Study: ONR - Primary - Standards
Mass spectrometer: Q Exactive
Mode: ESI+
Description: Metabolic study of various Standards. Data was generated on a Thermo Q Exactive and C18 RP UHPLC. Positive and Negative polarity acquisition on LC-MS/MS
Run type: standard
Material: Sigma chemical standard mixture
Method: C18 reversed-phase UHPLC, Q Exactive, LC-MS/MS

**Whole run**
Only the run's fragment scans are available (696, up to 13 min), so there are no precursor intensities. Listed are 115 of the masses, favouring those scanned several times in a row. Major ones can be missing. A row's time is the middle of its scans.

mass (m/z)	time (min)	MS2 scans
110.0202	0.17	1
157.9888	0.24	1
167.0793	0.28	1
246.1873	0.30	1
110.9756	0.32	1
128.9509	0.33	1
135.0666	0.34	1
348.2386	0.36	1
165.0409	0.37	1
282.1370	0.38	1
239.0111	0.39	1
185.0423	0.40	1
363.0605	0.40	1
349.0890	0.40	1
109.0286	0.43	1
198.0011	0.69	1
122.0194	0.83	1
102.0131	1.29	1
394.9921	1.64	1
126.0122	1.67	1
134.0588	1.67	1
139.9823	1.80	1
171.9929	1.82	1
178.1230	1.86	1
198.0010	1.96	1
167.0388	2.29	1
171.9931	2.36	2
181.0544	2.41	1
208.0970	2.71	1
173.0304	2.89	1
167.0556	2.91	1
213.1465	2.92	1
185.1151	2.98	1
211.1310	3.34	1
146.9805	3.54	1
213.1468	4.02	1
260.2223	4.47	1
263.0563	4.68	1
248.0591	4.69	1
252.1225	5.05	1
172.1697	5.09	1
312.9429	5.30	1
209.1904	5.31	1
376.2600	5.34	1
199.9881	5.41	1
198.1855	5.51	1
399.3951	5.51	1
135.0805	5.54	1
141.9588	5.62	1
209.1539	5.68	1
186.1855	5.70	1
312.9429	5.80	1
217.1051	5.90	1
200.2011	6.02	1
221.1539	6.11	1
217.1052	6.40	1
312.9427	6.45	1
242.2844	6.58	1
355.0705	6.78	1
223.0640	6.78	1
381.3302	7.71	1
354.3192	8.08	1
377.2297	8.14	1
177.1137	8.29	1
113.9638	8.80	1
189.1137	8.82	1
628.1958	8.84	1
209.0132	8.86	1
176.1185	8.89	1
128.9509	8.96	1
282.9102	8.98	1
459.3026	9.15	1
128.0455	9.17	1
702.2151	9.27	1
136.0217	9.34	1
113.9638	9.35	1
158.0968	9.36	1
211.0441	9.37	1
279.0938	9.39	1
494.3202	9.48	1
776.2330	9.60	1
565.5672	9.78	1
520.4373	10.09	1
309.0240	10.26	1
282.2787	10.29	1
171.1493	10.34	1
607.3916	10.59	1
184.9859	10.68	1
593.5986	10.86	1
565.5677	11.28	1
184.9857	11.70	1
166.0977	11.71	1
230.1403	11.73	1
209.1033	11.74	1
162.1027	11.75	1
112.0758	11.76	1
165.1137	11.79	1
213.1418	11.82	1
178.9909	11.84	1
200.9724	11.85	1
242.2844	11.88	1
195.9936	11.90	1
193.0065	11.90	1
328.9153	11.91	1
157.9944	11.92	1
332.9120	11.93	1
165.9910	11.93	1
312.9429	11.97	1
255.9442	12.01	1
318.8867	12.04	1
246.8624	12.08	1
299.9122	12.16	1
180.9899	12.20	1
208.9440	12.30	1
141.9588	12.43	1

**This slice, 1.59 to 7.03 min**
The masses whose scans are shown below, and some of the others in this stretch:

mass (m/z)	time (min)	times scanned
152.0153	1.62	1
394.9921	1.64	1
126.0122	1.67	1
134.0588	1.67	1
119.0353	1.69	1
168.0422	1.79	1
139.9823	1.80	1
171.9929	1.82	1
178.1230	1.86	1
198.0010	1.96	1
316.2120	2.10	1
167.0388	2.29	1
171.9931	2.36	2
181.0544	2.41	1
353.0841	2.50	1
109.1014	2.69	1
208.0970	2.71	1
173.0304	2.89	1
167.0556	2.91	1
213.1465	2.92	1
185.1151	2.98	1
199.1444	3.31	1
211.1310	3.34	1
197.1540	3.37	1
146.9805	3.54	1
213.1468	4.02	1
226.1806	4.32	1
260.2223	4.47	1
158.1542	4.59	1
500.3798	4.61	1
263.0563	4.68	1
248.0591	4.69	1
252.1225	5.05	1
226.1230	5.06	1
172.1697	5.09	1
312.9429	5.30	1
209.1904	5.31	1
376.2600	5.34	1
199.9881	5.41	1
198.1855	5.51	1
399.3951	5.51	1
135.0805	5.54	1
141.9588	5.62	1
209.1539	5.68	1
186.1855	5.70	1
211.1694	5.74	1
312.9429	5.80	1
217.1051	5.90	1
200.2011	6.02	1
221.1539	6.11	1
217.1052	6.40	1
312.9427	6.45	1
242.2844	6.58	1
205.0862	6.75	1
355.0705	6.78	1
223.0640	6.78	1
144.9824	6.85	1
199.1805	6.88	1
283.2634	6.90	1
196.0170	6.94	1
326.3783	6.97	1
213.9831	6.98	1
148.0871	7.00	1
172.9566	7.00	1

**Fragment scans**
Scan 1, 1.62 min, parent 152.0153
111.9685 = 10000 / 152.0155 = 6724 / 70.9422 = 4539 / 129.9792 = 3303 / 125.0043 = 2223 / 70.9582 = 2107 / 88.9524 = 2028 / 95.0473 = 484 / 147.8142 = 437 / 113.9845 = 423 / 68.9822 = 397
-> Likely inorganic or metal-containing ion.

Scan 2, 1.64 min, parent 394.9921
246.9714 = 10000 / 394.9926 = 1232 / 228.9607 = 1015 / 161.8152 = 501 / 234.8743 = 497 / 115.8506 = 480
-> Likely inorganic or metal-containing ion.

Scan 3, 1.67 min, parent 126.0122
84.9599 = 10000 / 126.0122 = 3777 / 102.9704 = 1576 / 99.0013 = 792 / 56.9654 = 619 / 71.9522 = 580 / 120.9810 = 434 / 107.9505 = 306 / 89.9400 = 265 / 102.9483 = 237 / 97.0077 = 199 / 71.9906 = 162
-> Likely inorganic or metal-containing ion.

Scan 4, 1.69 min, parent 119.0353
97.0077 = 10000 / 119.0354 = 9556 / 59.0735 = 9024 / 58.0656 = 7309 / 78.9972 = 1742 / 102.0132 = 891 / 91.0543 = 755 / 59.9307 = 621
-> Unassigned.

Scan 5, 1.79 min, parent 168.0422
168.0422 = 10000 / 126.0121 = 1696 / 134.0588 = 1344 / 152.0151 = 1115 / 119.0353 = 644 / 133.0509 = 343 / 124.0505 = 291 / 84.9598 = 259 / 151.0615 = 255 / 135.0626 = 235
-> Unknown.

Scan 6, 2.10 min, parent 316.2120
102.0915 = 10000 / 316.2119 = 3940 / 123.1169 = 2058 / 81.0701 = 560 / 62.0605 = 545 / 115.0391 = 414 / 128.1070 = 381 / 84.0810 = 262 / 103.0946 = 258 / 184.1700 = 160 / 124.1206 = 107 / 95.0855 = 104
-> Ion C16H30NO5+, likely [M+H]+ of C16H29NO5; structure open. Likely class: Fatty Acyls.
Structure candidates for C16H29NO5 [M+H]+, most likely first: COC(=O)CCC(=O)OCCN1C(C)(C)CC(O)CC1(C)C (0.11); CC1(C)CC(OC(=O)CCCC(=O)O)CC(C)(C)N1CCO (in silico) (0.03); COC(=O)CCC(=O)OC1CC(C)(C)N(CCO)C(C)(C)C1 (in silico) (0.03); something else (0.83)
Assigned peaks: 316.2119: precursor; 123.1169: C9H15+; 115.0391: C5H7O3+; 102.0915: C5H12NO+; 81.0701: C6H9+; 62.0605: C2H8NO+

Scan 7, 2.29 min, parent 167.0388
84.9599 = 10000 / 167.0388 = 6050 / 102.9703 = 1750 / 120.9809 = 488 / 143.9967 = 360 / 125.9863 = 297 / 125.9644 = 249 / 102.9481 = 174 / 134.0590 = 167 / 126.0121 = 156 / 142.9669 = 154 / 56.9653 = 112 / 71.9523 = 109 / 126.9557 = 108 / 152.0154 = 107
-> Best ion formula, uncertain: C6H7N4S+. The call may need more than this one scan. Some main peaks are unassigned, so the spectrum may be mixed.

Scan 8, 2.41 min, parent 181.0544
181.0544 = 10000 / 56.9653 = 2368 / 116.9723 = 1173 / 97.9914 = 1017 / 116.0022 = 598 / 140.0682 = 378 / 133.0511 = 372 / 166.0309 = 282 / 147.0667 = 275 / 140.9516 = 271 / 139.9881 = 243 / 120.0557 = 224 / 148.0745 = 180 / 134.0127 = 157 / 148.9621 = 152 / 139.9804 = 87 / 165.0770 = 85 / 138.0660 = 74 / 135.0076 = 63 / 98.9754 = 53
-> Neutral losses: H2S to 147.0667, CH4S to 133.0511.

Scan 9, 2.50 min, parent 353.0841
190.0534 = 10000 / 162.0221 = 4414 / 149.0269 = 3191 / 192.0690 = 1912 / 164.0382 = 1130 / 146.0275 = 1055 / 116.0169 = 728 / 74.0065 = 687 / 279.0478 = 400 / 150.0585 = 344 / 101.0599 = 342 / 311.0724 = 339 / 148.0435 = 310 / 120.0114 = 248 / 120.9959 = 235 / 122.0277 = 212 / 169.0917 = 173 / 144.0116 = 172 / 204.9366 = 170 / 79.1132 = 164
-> Ion C12H21N2O6S2+, likely [M+H]+ of C12H20N2O6S2; structure open. Likely class: Carboxylic acids and derivatives.
Structure candidates for C12H20N2O6S2 [M+H]+, most likely first: CCOC(=O)C(CSSCC(NC(C)=O)C(=O)O)NC(C)=O (in silico) (0.13); COC(=O)C(CSSCC(NC(C)=O)C(=O)OC)NC(C)=O (0.06); CC(=O)NC(CSSC(C)(C)C(NC(C)=O)C(=O)O)C(=O)O (0.04); something else (0.77)
Assigned peaks: 279.0478: C9H15N2O4S2+; 192.0690: C7H14NO3S+; 190.0534: C7H12NO3S+; 164.0382: C5H10NO3S+; 162.0221: C5H8NO3S+; 149.0269: C5H9O3S+; 146.0275: C5H8NO2S+; 116.0169: C4H6NOS+; 74.0065: C2H4NS+

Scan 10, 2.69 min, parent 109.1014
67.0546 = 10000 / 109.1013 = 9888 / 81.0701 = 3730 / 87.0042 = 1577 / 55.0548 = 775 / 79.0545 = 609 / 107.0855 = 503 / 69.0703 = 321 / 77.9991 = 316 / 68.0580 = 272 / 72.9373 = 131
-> Composition C8H13+; not identified further.
Assigned peaks: 109.1013: precursor; 81.0701: C6H9+; 79.0545: C6H7+; 67.0546: C5H7+; 55.0548: C4H7+

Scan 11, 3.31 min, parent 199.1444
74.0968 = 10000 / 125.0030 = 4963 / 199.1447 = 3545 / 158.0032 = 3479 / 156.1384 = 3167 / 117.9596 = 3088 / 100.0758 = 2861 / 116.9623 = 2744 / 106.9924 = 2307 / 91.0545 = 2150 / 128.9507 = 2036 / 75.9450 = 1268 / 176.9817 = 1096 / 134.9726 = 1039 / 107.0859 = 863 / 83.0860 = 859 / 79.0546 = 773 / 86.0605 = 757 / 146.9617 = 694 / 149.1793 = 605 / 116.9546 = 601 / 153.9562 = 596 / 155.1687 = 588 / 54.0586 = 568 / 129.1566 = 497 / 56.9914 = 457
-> Best ion formula, uncertain: C10H19N2O2+.

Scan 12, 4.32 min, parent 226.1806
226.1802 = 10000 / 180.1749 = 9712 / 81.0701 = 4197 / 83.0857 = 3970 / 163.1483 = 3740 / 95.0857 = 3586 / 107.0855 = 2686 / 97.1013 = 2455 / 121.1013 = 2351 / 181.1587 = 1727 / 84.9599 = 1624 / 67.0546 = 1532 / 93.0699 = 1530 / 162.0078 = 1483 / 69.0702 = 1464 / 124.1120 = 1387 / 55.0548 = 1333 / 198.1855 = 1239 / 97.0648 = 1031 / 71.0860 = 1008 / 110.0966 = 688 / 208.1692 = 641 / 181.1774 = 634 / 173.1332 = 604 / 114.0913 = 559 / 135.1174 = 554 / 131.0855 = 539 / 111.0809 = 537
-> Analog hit: FA 13:1;O2 | [M+H-H2O]+ | delta -0.9840 | +HN -O. Ion formula C13H24NO2+. Most simply O replaced by NH (such as acid to amide), position undetermined. The scaffold is a hypothesis.
Assigned peaks: 226.1802: precursor; 181.1587: C12H21O+; 180.1749: C12H22N+; 163.1483: C12H19+; 135.1174: C10H15+; 124.1120: C8H14N+; 121.1013: C9H13+; 114.0913: C6H12NO+; 111.0809: C7H11O+; 110.0966: C7H12N+; 107.0855: C8H11+; 97.1013: C7H13+; 97.0648: C6H9O+; 95.0857: C7H11+; 93.0699: C7H9+; 83.0857: C6H11+; 81.0701: C6H9+; 71.0860: C5H11+; 69.0702: C5H9+; 67.0546: C5H7+; 55.0548: C4H7+

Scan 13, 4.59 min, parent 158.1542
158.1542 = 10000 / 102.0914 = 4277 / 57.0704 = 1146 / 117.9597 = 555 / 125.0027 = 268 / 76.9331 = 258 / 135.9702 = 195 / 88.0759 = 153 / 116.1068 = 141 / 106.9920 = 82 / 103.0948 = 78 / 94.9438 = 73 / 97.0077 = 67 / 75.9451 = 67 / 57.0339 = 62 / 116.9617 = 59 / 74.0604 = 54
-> Ion C9H20NO+, likely [M+H]+ of C9H19NO; structure open.
Assigned peaks: 158.1542: precursor; 102.0914: C5H12NO+; 57.0704: C4H9+

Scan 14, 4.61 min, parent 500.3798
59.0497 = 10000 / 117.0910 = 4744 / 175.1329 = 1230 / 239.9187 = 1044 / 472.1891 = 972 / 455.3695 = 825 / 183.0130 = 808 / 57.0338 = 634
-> Likely PPG (8), CC(O)COC(C)COC(C)COC(C)COC(C)COC(C)COC(C)COC(C)CO (C24H50O9, [M+NH4]+). Likely class: Organooxygen compounds.
Structure candidates for C24H50O9 [M+NH4]+, most likely first: PPG (8), CC(O)COC(C)COC(C)COC(C)COC(C)COC(C)COC(C)COC(C)CO (0.71); CC(O)COC(C)COC(C)COC(C)COCC(C)OCC(C)OCC(C)OCC(C)O (0.06); something else (0.23)
Assigned peaks: 183.0130: C4H7O8+; 175.1329: C9H19O3+; 117.0910: C6H13O2+; 59.0497: C3H7O+; 57.0338: C3H5O+

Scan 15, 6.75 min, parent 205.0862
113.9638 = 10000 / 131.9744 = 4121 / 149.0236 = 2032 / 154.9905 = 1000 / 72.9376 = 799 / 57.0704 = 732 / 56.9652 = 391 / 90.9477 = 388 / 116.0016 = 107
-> Best ion formula, uncertain: C12H13O3+. The call may need more than this one scan. Some main peaks are unassigned, so the spectrum may be mixed.

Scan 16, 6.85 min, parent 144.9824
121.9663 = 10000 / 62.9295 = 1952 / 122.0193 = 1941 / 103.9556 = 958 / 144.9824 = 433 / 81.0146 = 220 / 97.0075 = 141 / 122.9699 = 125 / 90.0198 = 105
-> Likely inorganic or metal-containing ion.

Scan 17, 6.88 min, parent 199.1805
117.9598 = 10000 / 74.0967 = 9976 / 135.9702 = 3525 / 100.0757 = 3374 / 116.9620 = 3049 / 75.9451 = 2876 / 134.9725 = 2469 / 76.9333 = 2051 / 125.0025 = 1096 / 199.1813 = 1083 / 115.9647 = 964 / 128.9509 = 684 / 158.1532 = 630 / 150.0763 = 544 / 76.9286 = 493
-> Ion C11H23N2O+, likely [M+H]+ of C11H22N2O; structure open. Some main peaks are unassigned, so the spectrum may be mixed.

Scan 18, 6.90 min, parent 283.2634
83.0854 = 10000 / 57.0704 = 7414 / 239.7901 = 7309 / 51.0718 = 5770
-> Ion C18H35O2+, likely [M+H]+ of C18H34O2; structure open.
Structure candidates, most likely first: 7-(4-butylcyclohexyl)-4-methylheptanoic acid, CCCCC1CCC(CCCC(C)CCC(=O)O)CC1 as [M+H]+ (0.08); 2-hydroxyoctadecanoate, CCCCCCCCCCCCCCCCC(O)C(=O)O as [M+H-H2O]+ (0.05); hexyl 6-cyclohexylhexanoate, CCCCCCOC(=O)CCCCCC1CCCCC1 as [M+H]+ (0.05); something else (0.82)
Assigned peaks: 83.0854: C6H11+; 57.0704: C4H9+

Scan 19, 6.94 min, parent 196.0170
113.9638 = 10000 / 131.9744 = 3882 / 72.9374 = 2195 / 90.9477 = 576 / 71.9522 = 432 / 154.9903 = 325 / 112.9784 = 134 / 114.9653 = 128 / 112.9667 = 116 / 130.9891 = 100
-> Likely inorganic or metal-containing ion.

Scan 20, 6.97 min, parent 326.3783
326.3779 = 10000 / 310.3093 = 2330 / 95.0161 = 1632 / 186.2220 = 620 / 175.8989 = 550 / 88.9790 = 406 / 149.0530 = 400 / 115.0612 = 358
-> Best ion formula, uncertain: C22H48N+.

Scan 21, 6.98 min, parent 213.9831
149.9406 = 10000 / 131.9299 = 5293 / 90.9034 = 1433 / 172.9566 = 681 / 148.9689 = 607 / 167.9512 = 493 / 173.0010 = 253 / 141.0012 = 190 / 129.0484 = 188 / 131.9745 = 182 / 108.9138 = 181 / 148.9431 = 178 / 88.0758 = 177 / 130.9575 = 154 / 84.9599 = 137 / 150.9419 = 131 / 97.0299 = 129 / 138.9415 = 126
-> Likely inorganic or metal-containing ion.

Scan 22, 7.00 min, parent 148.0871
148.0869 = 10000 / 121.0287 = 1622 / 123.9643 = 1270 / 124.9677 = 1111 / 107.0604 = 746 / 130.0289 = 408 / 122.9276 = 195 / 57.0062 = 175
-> Best ion formula, uncertain: C8H10N3+.

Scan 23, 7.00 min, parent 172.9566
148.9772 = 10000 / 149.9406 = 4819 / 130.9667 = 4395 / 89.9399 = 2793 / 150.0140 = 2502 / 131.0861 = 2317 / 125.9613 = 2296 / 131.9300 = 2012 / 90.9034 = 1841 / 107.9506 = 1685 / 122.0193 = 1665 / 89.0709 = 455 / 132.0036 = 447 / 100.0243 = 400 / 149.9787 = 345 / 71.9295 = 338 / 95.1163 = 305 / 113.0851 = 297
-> Likely inorganic or metal-containing ion.

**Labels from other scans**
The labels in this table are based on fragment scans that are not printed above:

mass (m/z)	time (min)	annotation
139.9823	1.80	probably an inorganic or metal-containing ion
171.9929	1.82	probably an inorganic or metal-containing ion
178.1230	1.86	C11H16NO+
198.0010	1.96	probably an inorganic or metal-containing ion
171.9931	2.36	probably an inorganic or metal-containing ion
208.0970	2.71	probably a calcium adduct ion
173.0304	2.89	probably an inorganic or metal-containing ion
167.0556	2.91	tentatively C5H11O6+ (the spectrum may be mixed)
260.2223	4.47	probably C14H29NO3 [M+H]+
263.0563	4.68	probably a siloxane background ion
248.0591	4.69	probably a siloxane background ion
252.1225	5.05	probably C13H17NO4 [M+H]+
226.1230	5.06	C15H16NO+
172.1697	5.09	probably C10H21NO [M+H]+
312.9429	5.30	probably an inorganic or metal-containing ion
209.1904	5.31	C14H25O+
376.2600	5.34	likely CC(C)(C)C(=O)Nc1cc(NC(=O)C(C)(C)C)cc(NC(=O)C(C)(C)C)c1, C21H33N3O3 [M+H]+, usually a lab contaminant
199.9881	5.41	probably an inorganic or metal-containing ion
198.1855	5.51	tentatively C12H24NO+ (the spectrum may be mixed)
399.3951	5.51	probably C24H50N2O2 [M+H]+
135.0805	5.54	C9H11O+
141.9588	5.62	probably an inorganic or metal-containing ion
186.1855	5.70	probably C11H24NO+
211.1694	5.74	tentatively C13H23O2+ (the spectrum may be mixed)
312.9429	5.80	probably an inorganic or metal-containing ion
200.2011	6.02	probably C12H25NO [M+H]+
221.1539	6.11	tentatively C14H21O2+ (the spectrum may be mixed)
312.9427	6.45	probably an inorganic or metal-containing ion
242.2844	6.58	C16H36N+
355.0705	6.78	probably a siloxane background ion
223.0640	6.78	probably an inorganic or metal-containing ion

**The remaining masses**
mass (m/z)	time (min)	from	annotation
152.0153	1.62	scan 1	probably an inorganic or metal-containing ion
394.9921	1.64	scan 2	probably an inorganic or metal-containing ion
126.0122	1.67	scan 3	probably an inorganic or metal-containing ion
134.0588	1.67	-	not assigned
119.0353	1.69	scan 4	not assigned
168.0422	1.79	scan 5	not assigned
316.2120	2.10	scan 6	probably C16H29NO5 [M+H]+
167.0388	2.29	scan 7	tentatively C6H7N4S+ (the spectrum may be mixed)
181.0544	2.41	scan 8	not assigned
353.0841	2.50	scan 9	probably C12H20N2O6S2 [M+H]+
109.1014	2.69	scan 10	C8H13+
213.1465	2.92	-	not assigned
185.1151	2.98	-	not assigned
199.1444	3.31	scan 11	tentatively C10H19N2O2+
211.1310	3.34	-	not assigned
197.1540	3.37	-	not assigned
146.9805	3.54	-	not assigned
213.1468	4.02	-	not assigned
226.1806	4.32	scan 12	C13H24NO2+
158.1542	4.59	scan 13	probably C9H19NO [M+H]+
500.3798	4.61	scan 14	likely PPG (8), C24H50O9 [M+NH4]+, usually a lab contaminant
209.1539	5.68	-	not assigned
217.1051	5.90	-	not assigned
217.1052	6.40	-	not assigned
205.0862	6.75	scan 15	tentatively C12H13O3+ (the spectrum may be mixed)
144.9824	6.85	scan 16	probably an inorganic or metal-containing ion
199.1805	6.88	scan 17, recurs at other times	probably C11H22N2O [M+H]+ (the spectrum may be mixed) (perhaps background, or a peak's tail)
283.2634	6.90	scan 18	probably C18H34O2 [M+H]+
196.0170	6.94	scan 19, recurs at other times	probably an inorganic or metal-containing ion (perhaps background, or a peak's tail)
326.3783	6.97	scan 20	tentatively C22H48N+
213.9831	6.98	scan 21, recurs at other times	probably an inorganic or metal-containing ion (perhaps background, or a peak's tail)
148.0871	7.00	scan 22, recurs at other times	tentatively C8H10N3+ (perhaps background, or a peak's tail)
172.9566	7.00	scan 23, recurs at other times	probably an inorganic or metal-containing ion (perhaps background, or a peak's tail)